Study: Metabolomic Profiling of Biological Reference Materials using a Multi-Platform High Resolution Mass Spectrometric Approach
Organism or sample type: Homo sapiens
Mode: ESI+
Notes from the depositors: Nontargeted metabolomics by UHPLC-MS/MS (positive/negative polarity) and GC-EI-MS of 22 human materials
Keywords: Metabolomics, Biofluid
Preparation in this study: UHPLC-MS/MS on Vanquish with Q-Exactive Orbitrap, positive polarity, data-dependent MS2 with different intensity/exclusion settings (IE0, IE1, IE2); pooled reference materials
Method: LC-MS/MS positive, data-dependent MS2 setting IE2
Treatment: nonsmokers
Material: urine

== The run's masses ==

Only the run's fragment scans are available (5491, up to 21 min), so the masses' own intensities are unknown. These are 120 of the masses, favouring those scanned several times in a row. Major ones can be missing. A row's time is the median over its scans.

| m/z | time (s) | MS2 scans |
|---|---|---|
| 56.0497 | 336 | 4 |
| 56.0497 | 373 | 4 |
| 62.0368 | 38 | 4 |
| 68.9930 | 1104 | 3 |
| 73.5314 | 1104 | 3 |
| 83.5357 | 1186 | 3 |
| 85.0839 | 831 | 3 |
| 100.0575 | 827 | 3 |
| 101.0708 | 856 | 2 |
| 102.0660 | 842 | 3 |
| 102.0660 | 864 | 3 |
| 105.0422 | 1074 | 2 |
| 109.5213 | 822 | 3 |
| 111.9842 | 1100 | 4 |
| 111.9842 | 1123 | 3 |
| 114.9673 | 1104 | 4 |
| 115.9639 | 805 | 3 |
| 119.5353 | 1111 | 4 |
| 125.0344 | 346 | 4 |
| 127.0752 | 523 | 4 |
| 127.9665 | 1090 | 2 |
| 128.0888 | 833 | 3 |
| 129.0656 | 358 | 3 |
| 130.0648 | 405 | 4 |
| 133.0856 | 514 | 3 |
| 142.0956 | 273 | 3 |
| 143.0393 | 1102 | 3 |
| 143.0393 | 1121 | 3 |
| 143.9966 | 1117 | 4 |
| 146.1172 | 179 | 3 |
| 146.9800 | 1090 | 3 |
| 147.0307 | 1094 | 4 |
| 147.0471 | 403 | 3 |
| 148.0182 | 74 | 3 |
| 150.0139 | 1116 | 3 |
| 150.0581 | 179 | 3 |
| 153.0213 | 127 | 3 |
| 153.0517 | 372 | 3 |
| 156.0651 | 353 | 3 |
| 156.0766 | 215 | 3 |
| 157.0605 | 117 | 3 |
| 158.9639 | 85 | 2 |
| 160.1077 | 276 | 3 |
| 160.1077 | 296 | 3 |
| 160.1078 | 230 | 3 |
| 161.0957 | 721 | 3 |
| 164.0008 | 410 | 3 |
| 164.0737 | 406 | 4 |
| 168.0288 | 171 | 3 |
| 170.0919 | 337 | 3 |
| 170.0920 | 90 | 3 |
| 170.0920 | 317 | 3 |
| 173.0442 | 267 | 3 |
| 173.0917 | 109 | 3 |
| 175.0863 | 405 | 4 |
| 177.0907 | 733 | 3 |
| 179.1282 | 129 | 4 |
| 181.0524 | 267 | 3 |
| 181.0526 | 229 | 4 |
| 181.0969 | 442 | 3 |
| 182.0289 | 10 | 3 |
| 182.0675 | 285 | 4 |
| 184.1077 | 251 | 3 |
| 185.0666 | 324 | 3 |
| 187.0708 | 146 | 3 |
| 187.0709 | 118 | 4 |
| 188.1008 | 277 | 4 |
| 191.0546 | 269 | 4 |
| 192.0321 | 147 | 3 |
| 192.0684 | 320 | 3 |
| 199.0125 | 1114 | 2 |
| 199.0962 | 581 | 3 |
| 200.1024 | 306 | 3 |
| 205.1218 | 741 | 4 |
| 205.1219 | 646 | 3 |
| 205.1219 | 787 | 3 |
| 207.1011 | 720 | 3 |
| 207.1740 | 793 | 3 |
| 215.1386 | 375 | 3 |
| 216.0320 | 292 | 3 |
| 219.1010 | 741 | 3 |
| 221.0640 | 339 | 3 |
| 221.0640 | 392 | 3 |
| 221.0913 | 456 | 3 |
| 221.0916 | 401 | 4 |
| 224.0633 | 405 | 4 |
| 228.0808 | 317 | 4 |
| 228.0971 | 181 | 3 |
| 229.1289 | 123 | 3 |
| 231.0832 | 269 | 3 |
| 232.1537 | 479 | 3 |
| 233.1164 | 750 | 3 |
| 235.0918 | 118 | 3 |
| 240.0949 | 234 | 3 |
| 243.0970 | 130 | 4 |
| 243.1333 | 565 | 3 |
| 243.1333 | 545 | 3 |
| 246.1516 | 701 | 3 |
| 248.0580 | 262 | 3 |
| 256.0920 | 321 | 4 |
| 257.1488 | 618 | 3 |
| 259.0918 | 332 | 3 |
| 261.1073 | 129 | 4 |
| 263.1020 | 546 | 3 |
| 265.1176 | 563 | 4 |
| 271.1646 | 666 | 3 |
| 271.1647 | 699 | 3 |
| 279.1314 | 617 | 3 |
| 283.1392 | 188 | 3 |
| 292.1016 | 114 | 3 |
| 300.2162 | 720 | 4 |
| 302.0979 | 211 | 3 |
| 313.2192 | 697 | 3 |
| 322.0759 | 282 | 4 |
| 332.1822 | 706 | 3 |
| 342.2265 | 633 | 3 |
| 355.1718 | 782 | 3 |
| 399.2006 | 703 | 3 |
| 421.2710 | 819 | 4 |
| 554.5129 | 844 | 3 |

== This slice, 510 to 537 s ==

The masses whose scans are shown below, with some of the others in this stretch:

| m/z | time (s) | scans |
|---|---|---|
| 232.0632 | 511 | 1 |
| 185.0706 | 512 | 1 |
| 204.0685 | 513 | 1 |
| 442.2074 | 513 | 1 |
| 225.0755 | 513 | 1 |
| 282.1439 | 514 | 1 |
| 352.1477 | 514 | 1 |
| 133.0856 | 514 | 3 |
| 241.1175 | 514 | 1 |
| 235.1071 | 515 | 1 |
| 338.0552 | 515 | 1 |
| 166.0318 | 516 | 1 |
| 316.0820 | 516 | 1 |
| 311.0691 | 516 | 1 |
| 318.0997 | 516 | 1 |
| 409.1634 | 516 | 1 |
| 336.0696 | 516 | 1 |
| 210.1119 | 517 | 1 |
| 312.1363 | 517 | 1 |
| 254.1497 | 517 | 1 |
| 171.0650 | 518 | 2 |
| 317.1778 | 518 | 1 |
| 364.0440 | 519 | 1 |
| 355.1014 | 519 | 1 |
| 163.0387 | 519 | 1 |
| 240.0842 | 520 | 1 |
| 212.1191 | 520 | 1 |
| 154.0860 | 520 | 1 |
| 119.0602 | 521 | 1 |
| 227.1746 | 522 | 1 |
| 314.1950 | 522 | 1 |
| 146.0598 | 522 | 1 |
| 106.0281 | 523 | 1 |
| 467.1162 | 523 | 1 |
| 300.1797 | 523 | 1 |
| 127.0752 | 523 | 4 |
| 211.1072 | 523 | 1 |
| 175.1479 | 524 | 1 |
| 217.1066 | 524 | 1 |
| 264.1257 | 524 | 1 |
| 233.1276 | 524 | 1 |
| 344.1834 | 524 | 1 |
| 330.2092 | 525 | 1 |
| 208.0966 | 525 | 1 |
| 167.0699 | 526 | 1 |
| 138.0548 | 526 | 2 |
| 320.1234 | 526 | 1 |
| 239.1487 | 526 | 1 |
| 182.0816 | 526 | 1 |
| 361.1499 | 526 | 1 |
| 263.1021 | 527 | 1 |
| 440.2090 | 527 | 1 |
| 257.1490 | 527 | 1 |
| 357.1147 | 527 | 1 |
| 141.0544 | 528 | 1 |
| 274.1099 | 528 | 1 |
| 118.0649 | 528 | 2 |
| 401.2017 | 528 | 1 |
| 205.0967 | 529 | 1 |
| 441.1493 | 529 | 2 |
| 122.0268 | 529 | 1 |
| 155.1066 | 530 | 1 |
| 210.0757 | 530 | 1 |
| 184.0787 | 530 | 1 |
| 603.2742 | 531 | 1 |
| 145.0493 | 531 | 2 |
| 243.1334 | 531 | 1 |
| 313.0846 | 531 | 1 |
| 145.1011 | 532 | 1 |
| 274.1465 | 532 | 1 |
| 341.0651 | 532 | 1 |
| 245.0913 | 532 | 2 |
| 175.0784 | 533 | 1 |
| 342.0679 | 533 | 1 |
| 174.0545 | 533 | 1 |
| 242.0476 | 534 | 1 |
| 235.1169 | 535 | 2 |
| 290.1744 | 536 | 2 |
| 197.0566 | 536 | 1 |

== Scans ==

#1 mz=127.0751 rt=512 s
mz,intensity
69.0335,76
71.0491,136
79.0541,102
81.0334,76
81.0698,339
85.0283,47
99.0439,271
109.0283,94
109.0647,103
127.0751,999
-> The ion is C7H11O2+. Estimated probability 1.00.
Annotated peaks:
m/z 127.0751 C7H11O2+ precursor
m/z 109.0647 C7H9O+
m/z 99.0439 C5H7O2+
m/z 85.0283 C4H5O2+
m/z 81.0698 C6H9+
m/z 81.0334 C5H5O+
m/z 79.0541 C6H7+
m/z 71.0491 C4H7O+
m/z 69.0335 C4H5O+

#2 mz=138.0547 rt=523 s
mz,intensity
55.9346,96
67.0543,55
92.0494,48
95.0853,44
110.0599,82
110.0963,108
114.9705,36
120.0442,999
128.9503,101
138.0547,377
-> The ion is C7H8NO2+. Estimated probability 1.00.
Annotated peaks:
m/z 138.0547 C7H8NO2+ precursor
m/z 120.0442 C7H6NO+
m/z 110.0599 C6H8NO+
m/z 92.0494 C6H6N+
m/z 67.0543 C5H7+

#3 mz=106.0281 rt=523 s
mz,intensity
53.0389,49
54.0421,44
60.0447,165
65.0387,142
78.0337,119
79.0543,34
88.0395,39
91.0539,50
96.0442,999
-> Neutral losses: CO to 78.0337. Fragments with one fitting formula: 78.0337 C5H4N+.

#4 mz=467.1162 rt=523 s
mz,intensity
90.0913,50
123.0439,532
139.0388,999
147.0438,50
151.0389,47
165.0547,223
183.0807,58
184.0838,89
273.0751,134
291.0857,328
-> Tentatively Epicatechin-7-glucuronide, O=C(O)C1OC(Oc2cc(O)c3c(c2)OC(c2ccc(O)c(O)c2)C(O)C3)C(O)C(O)C1O or a related isomer (C21H22O12, [M+H]+). Estimated probability 0.51. Class: Flavonoids.
Annotated peaks:
m/z 291.0857 C15H15O6+
m/z 273.0751 C15H13O5+
m/z 183.0807 C13H11O+
m/z 165.0547 C9H9O3+
m/z 151.0389 C8H7O3+
m/z 147.0438 C9H7O2+
m/z 139.0388 C7H7O3+
m/z 123.0439 C7H7O2+

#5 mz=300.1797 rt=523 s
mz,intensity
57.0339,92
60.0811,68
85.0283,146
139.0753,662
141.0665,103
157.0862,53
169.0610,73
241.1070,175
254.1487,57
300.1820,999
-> Ranked ion formulas (unconfirmed): C15H26NO5+ 0.71. If C15H26NO5+: assigned ions: 241.1070 C12H17O5+, 157.0862 C8H13O3+, 139.0753 C8H11O2+, 85.0283 C4H5O2+, 60.0811 C3H10N+, 57.0339 C3H5O+. Neutral losses: C3H9N to 241.1070.

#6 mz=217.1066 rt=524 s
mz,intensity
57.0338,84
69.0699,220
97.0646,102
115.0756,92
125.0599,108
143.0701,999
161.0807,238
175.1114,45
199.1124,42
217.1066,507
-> Tentative composition C10H17O5+. Estimated probability 0.59.
Annotated peaks:
m/z 217.1066 C10H17O5+ precursor
m/z 161.0807 C7H13O4+
m/z 143.0701 C7H11O3+
m/z 125.0599 C7H9O2+
m/z 115.0756 C6H11O2+
m/z 97.0646 C6H9O+
m/z 69.0699 C5H9+
m/z 57.0338 C3H5O+

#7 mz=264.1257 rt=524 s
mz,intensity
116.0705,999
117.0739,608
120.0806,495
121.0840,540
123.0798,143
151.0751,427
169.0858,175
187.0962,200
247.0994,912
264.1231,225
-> Tentative composition C11H22NO4S+. Estimated probability 0.59.
Annotated peaks:
m/z 264.1231 C11H22NO4S+ precursor
m/z 247.0994 C11H19O4S+
m/z 187.0962 C9H15O4+
m/z 169.0858 C9H13O3+
m/z 151.0751 C9H11O2+
m/z 123.0798 C8H11O+
m/z 120.0806 C8H10N+
m/z 117.0739 C6H13S+
m/z 116.0705 C5H10NO2+

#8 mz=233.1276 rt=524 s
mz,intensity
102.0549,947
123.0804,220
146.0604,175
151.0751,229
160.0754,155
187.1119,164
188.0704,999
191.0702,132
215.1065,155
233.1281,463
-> Tentative composition C13H17N2O2+. Estimated probability 0.59.
Annotated peaks:
m/z 233.1281 C13H17N2O2+ precursor
m/z 188.0704 C11H10NO2+
m/z 160.0754 C10H10NO+
m/z 151.0751 C9H11O2+
m/z 146.0604 C9H8NO+
m/z 123.0804 C8H11O+
m/z 102.0549 C4H8NO2+

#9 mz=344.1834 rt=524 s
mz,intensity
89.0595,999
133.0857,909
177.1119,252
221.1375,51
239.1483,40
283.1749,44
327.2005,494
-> Fragments with one fitting formula: 133.0857 C6H13O3+, 89.0595 C4H9O2+.

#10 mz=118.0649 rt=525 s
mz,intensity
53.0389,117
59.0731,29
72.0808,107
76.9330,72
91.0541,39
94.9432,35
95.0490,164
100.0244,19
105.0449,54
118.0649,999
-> The ion is C8H8N+.

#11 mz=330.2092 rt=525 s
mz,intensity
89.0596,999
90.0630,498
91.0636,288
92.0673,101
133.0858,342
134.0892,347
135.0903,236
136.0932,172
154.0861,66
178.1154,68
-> Fragments with one fitting formula: 154.0861 C8H12NO2+, 133.0858 C6H13O3+, 89.0596 C4H9O2+.

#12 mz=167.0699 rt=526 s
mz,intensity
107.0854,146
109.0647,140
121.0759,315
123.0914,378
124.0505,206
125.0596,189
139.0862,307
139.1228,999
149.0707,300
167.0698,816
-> Ion C9H11O3+, likely [M+H]+ of C9H10O3; structure open.

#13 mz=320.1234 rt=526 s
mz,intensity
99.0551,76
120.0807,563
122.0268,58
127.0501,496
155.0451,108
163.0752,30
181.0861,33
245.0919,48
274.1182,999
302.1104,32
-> Ion C15H18N3O5+, likely [M+H]+ of C15H17N3O5; structure open. Estimated probability 0.99. Class: Carboxylic acids and derivatives.
Structure candidates for C15H17N3O5 [M+H]+, most likely first:
CN1CC(=O)N(CC(=O)NC(Cc2ccccc2)C(=O)O)C1=O: 45%
other: 55%
Annotated peaks:
m/z 274.1182 C14H16N3O3+
m/z 245.0919 C13H13N2O3+
m/z 155.0451 C6H7N2O3+
m/z 127.0501 C5H7N2O2+
m/z 120.0807 C8H10N+
m/z 99.0551 C4H7N2O+

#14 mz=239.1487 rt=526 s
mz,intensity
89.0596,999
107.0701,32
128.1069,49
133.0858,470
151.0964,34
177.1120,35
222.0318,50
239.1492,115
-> [M+H]+ of C10H22O6, probably pentaethylene glycol, OCCOCCOCCOCCOCCO. Estimated probability 0.88. Class: Organooxygen compounds.
Structure candidates for C10H22O6 [M+H]+, most likely first:
pentaethylene glycol, OCCOCCOCCOCCOCCO: 88%
other: 12%
Annotated peaks:
m/z 239.1492 C10H23O6+ precursor
m/z 133.0858 C6H13O3+ from *CCOCCOCCO
m/z 89.0596 C4H9O2+ from *CCOCCO

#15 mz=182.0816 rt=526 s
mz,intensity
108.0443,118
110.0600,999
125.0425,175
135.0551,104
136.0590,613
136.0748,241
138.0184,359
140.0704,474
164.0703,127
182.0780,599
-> Neutral losses: H2O to 164.0703, C2H2O to 140.0704. Fragments with one fitting formula: 140.0704 C7H10NO2+, 110.0600 C6H8NO+, 108.0443 C6H6NO+.

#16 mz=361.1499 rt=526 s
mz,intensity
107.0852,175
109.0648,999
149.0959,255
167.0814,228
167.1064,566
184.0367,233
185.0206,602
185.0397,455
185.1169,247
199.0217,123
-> The ion is C17H21N4O5+. This ion alone may not settle the call. Estimated probability 0.96.
Annotated peaks:
m/z 199.0217 C6H5N3O5+•
m/z 185.1169 C10H17O3+
m/z 167.1064 C10H15O2+
m/z 167.0814 C8H11N2O2+
m/z 149.0959 C10H13O+
m/z 109.0648 C7H9O+
m/z 107.0852 C8H11+

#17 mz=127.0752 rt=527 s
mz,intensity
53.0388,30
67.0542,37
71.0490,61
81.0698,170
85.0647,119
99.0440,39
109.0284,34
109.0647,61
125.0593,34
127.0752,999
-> The ion is C7H11O2+. Estimated probability 1.00.
Annotated peaks:
m/z 127.0752 C7H11O2+ precursor
m/z 109.0647 C7H9O+
m/z 99.0440 C5H7O2+
m/z 85.0647 C5H9O+
m/z 81.0698 C6H9+
m/z 71.0490 C4H7O+
m/z 67.0542 C5H7+
m/z 53.0388 C4H5+

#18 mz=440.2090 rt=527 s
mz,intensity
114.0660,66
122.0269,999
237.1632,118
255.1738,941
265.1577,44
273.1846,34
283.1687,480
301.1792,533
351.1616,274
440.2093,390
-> Tentative composition C22H34NO6S+. Estimated probability 0.68.
Annotated peaks:
m/z 440.2093 C22H34NO6S+ precursor
m/z 351.1616 C19H27O4S+
m/z 301.1792 C19H25O3+
m/z 283.1687 C19H23O2+
m/z 265.1577 C19H21O+
m/z 255.1738 C18H23O+
m/z 237.1632 C18H21+
m/z 122.0269 C3H8NO2S+

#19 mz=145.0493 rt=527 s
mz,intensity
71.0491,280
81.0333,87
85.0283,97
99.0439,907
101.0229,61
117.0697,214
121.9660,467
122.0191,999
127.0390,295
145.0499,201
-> The ion is C6H9O4+.

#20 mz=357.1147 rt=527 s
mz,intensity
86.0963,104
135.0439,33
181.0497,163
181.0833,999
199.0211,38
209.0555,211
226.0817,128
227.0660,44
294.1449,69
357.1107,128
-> Neutral losses: C6H8O6 to 181.0833. Fragments with one fitting formula: 86.0963 C5H12N+.

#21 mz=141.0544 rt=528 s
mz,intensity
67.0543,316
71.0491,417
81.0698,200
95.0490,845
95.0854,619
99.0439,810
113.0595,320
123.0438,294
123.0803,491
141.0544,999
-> The ion is C7H9O3+. Estimated probability 0.99.
Annotated peaks:
m/z 141.0544 C7H9O3+ precursor
m/z 123.0438 C7H7O2+
m/z 113.0595 C6H9O2+
m/z 99.0439 C5H7O2+
m/z 95.0490 C6H7O+
m/z 71.0491 C4H7O+
m/z 67.0543 C5H7+

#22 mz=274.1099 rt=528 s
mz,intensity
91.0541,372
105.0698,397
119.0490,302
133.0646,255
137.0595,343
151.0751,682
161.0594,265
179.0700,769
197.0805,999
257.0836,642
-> Tentative composition C12H20NO4S+. Estimated probability 0.81.
Annotated peaks:
m/z 257.0836 C12H17O4S+
m/z 197.0805 C10H13O4+
m/z 179.0700 C10H11O3+
m/z 161.0594 C10H9O2+
m/z 151.0751 C9H11O2+
m/z 137.0595 C8H9O2+
m/z 133.0646 C9H9O+
m/z 119.0490 C8H7O+
m/z 105.0698 C8H9+
m/z 91.0541 C7H7+

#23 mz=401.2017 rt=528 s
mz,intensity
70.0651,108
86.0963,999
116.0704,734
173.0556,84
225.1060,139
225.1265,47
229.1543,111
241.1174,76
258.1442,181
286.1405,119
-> Ion C17H29N4O7+, likely [M+H]+ of C17H28N4O7; structure open. Estimated probability 0.98.
Annotated peaks:
m/z 286.1405 C14H22O6+•
m/z 258.1442 C11H20N3O4+
m/z 241.1174 C11H17N2O4+
m/z 229.1543 C11H21N2O3+
m/z 173.0556 C6H9N2O4+
m/z 116.0704 C5H10NO2+
m/z 86.0963 C5H12N+
m/z 70.0651 C4H8N+

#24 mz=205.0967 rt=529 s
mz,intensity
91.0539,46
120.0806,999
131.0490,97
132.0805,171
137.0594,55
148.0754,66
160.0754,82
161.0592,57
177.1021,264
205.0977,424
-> The ion is C11H13N2O2+. Estimated probability 1.00. Class: Carboxylic acids and derivatives.
Annotated peaks:
m/z 205.0977 C11H13N2O2+ precursor
m/z 177.1021 C10H13N2O+
m/z 161.0592 C10H9O2+
m/z 160.0754 C10H10NO+
m/z 148.0754 C9H10NO+
m/z 137.0594 C8H9O2+
m/z 132.0805 C9H10N+
m/z 131.0490 C9H7O+
m/z 120.0806 C8H10N+
m/z 91.0539 C7H7+

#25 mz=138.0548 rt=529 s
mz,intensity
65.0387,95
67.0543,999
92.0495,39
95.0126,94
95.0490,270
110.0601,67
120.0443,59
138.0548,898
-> The ion is C7H8NO2+. Estimated probability 1.00.
Annotated peaks:
m/z 138.0548 C7H8NO2+ precursor
m/z 120.0443 C7H6NO+
m/z 110.0601 C6H8NO+
m/z 95.0490 C6H7O+
m/z 95.0126 C5H3O2+
m/z 67.0543 C5H7+
m/z 65.0387 C5H5+

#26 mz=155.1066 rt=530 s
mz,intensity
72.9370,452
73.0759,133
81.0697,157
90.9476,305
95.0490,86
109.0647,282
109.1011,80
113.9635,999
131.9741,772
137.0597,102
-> Ion C9H15O2+, likely [M+H]+ of C9H14O2; structure open. Some main peaks are unassigned, so the spectrum may be mixed.

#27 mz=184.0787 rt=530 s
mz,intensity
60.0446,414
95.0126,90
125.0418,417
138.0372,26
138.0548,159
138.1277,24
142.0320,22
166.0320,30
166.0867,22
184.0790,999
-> Ion C9H14NOS+, likely [M+H]+ of C9H13NOS; structure open. Estimated probability 0.82.
Structure candidates for C9H13NOS [M+H]+, most likely first:
N-(2-thiophen-2-ylpropan-2-yl)acetamide, CC(=O)NC(C)(C)c1cccs1: 10%
other: 90%
Annotated peaks:
m/z 184.0790 C9H14NOS+ precursor
m/z 142.0320 C6H8NOS+
m/z 138.0372 C7H8NS+
m/z 125.0418 C7H9S+
m/z 60.0446 C2H6NO+

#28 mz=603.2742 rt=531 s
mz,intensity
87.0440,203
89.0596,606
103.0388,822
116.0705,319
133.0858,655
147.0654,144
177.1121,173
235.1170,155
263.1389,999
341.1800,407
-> Ranked ion formulas (unconfirmed): C27H43N2O13+ 0.41. Fragments with one fitting formula: 147.0654 C6H11O4+, 133.0858 C6H13O3+, 116.0705 C5H10NO2+, 103.0388 C4H7O3+, 89.0596 C4H9O2+, 87.0440 C4H7O2+.

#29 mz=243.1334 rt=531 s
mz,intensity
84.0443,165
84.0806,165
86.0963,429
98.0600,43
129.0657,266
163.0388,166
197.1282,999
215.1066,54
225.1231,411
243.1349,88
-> Ion C11H19N2O4+, likely [M+H]+ of C11H18N2O4; structure open. Estimated probability 0.81. Class: Carboxylic acids and derivatives.
Structure candidates for C11H18N2O4 [M+H]+, most likely first:
3-(5-butan-2-yl-3,6-dioxopiperazin-2-yl)propanoic acid, CCC(C)C1NC(=O)C(CCC(=O)O)NC1=O: 5%
PyroglutamylIsoleucine, CCC(C)C(NC(=O)C1CCC(=O)N1)C(=O)O: 5%
Pyroglutamylleucine, CC(C)CC(NC(=O)C1CCC(=O)N1)C(=O)O: 5%
other: 85%
Annotated peaks:
m/z 243.1349 C11H19N2O4+ precursor
m/z 225.1231 C11H17N2O3+
m/z 197.1282 C10H17N2O2+
m/z 129.0657 C5H9N2O2+
m/z 98.0600 C5H8NO+
m/z 86.0963 C5H12N+
m/z 84.0806 C5H10N+
m/z 84.0443 C4H6NO+

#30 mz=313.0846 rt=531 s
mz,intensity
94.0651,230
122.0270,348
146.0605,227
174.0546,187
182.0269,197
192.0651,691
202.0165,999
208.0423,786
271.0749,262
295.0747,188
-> Ion C13H17N2O5S+, likely [M+H]+ of C13H16N2O5S; structure open. Estimated probability 0.98.
Annotated peaks:
m/z 295.0747 C13H15N2O4S+
m/z 271.0749 C11H15N2O4S+
m/z 208.0423 C10H10NO2S+
m/z 202.0165 C7H8NO4S+
m/z 192.0651 C10H10NO3+
m/z 182.0269 C8H8NO2S+
m/z 174.0546 C10H8NO2+
m/z 146.0605 C9H8NO+
m/z 122.0270 C3H8NO2S+
m/z 94.0651 C6H8N+

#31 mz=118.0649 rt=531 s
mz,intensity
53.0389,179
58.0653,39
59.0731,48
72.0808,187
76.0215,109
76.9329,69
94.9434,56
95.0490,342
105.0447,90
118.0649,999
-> The ion is C8H8N+.

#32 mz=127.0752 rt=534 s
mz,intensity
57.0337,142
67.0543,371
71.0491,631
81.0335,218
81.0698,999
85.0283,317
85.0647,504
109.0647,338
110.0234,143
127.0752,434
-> Ion C7H11O2+, likely [M+H]+ of C7H10O2; structure open. Estimated probability 0.83.
Annotated peaks:
m/z 127.0752 C7H11O2+ precursor
m/z 109.0647 C7H9O+
m/z 85.0647 C5H9O+
m/z 85.0283 C4H5O2+
m/z 81.0698 C6H9+
m/z 81.0335 C5H5O+
m/z 71.0491 C4H7O+
m/z 67.0543 C5H7+
m/z 57.0337 C3H5O+

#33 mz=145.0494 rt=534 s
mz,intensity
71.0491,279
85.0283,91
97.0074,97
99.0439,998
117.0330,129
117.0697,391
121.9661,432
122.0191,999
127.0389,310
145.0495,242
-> The ion is C6H9O4+. This scan alone may not settle the call.

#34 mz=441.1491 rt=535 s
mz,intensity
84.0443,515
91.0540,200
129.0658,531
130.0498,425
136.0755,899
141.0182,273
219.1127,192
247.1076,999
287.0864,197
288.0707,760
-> Ion C19H25N2O10+, likely [M+H]+ of C19H24N2O10; structure open. Estimated probability 0.96. Class: Carboxylic acids and derivatives.
Structure candidates for C19H24N2O10 [M+H]+, most likely first:
NC(=O)CCC(NC(=O)Cc1ccccc1)C(=O)OC1OC(C(=O)O)C(O)C(O)C1O (in silico): 13%
other: 87%
Annotated peaks:
m/z 288.0707 C11H14NO8+
m/z 287.0864 C11H15N2O7+
m/z 247.1076 C13H15N2O3+
m/z 219.1127 C12H15N2O2+
m/z 141.0182 C6H5O4+
m/z 136.0755 C8H10NO+
m/z 130.0498 C5H8NO3+
m/z 129.0658 C5H9N2O2+
m/z 91.0540 C7H7+
m/z 84.0443 C4H6NO+

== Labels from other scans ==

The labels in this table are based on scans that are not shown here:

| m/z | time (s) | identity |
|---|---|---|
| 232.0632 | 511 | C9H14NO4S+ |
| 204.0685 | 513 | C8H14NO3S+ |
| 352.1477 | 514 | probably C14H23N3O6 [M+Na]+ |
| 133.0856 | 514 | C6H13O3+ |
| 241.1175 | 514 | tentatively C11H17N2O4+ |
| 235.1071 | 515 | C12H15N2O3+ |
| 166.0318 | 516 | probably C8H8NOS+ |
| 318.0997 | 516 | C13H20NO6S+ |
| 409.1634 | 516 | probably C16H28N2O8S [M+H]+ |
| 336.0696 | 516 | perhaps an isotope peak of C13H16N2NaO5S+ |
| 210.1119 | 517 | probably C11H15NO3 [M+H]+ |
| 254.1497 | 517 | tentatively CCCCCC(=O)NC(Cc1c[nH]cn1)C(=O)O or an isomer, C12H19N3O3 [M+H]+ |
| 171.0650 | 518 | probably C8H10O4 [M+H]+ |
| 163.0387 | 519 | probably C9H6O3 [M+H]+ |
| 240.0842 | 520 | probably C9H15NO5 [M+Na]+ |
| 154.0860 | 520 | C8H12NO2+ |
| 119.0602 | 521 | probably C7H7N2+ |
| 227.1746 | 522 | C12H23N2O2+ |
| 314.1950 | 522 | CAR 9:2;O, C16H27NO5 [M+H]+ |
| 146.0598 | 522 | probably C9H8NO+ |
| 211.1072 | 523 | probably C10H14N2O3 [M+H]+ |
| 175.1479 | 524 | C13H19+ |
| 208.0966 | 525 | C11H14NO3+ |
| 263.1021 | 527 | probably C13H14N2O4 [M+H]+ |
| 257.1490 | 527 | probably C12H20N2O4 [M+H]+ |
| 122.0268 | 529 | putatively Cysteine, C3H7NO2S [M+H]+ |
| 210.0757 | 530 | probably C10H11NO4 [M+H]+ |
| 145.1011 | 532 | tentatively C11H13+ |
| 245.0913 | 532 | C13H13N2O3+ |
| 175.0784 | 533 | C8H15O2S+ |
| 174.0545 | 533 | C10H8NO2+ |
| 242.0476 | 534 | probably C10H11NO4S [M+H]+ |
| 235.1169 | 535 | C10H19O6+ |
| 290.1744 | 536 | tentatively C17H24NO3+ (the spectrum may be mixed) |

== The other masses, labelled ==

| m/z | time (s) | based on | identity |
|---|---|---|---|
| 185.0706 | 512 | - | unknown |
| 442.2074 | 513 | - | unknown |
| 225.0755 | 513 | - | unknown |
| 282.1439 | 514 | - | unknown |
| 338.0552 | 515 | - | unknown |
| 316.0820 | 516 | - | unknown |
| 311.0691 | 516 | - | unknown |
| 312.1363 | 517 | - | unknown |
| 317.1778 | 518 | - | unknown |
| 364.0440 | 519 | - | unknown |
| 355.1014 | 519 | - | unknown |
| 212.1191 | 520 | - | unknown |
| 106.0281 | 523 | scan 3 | unknown |
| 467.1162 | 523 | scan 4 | tentatively Epicatechin-7-glucuronide or an isomer, C21H22O12 [M+H]+ |
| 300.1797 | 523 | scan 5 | unknown |
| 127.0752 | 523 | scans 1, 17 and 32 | probably C7H10O2 [M+H]+ |
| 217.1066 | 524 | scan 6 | tentatively C10H17O5+ |
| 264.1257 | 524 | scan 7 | tentatively C11H22NO4S+ |
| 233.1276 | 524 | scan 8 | tentatively C13H17N2O2+ |
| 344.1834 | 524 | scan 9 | unknown |
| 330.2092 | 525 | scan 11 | unknown |
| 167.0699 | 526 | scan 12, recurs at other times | probably C9H10O3 [M+H]+ (perhaps background, or a peak's tail) |
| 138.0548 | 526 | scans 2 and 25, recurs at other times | C7H8NO2+ (perhaps background, or a peak's tail) |
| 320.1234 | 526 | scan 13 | probably C15H17N3O5 [M+H]+ |
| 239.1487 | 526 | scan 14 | likely pentaethylene glycol, C10H22O6 [M+H]+, usually a lab contaminant |
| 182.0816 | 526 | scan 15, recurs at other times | unknown (perhaps background, or a peak's tail) |
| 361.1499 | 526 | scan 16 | probably C17H21N4O5+ |
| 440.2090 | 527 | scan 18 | tentatively C22H34NO6S+ |
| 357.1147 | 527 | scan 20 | unknown |
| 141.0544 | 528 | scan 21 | C7H9O3+ |
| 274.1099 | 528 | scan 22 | tentatively C12H20NO4S+ |
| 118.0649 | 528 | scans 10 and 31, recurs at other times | probably C8H8N+ (perhaps background, or a peak's tail) |
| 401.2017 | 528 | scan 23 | probably C17H28N4O7 [M+H]+ |
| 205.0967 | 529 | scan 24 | C11H13N2O2+ |
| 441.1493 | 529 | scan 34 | probably C19H24N2O10 [M+H]+ |
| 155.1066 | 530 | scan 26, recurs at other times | probably C9H14O2 [M+H]+ (the spectrum may be mixed) (perhaps background, or a peak's tail) |
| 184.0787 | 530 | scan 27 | probably C9H13NOS [M+H]+ |
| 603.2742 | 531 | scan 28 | unknown |
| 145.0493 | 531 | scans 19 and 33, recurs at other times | probably C6H9O4+ (perhaps background, or a peak's tail) |
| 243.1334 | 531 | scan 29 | probably C11H18N2O4 [M+H]+ |
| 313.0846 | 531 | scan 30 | probably C13H16N2O5S [M+H]+ |
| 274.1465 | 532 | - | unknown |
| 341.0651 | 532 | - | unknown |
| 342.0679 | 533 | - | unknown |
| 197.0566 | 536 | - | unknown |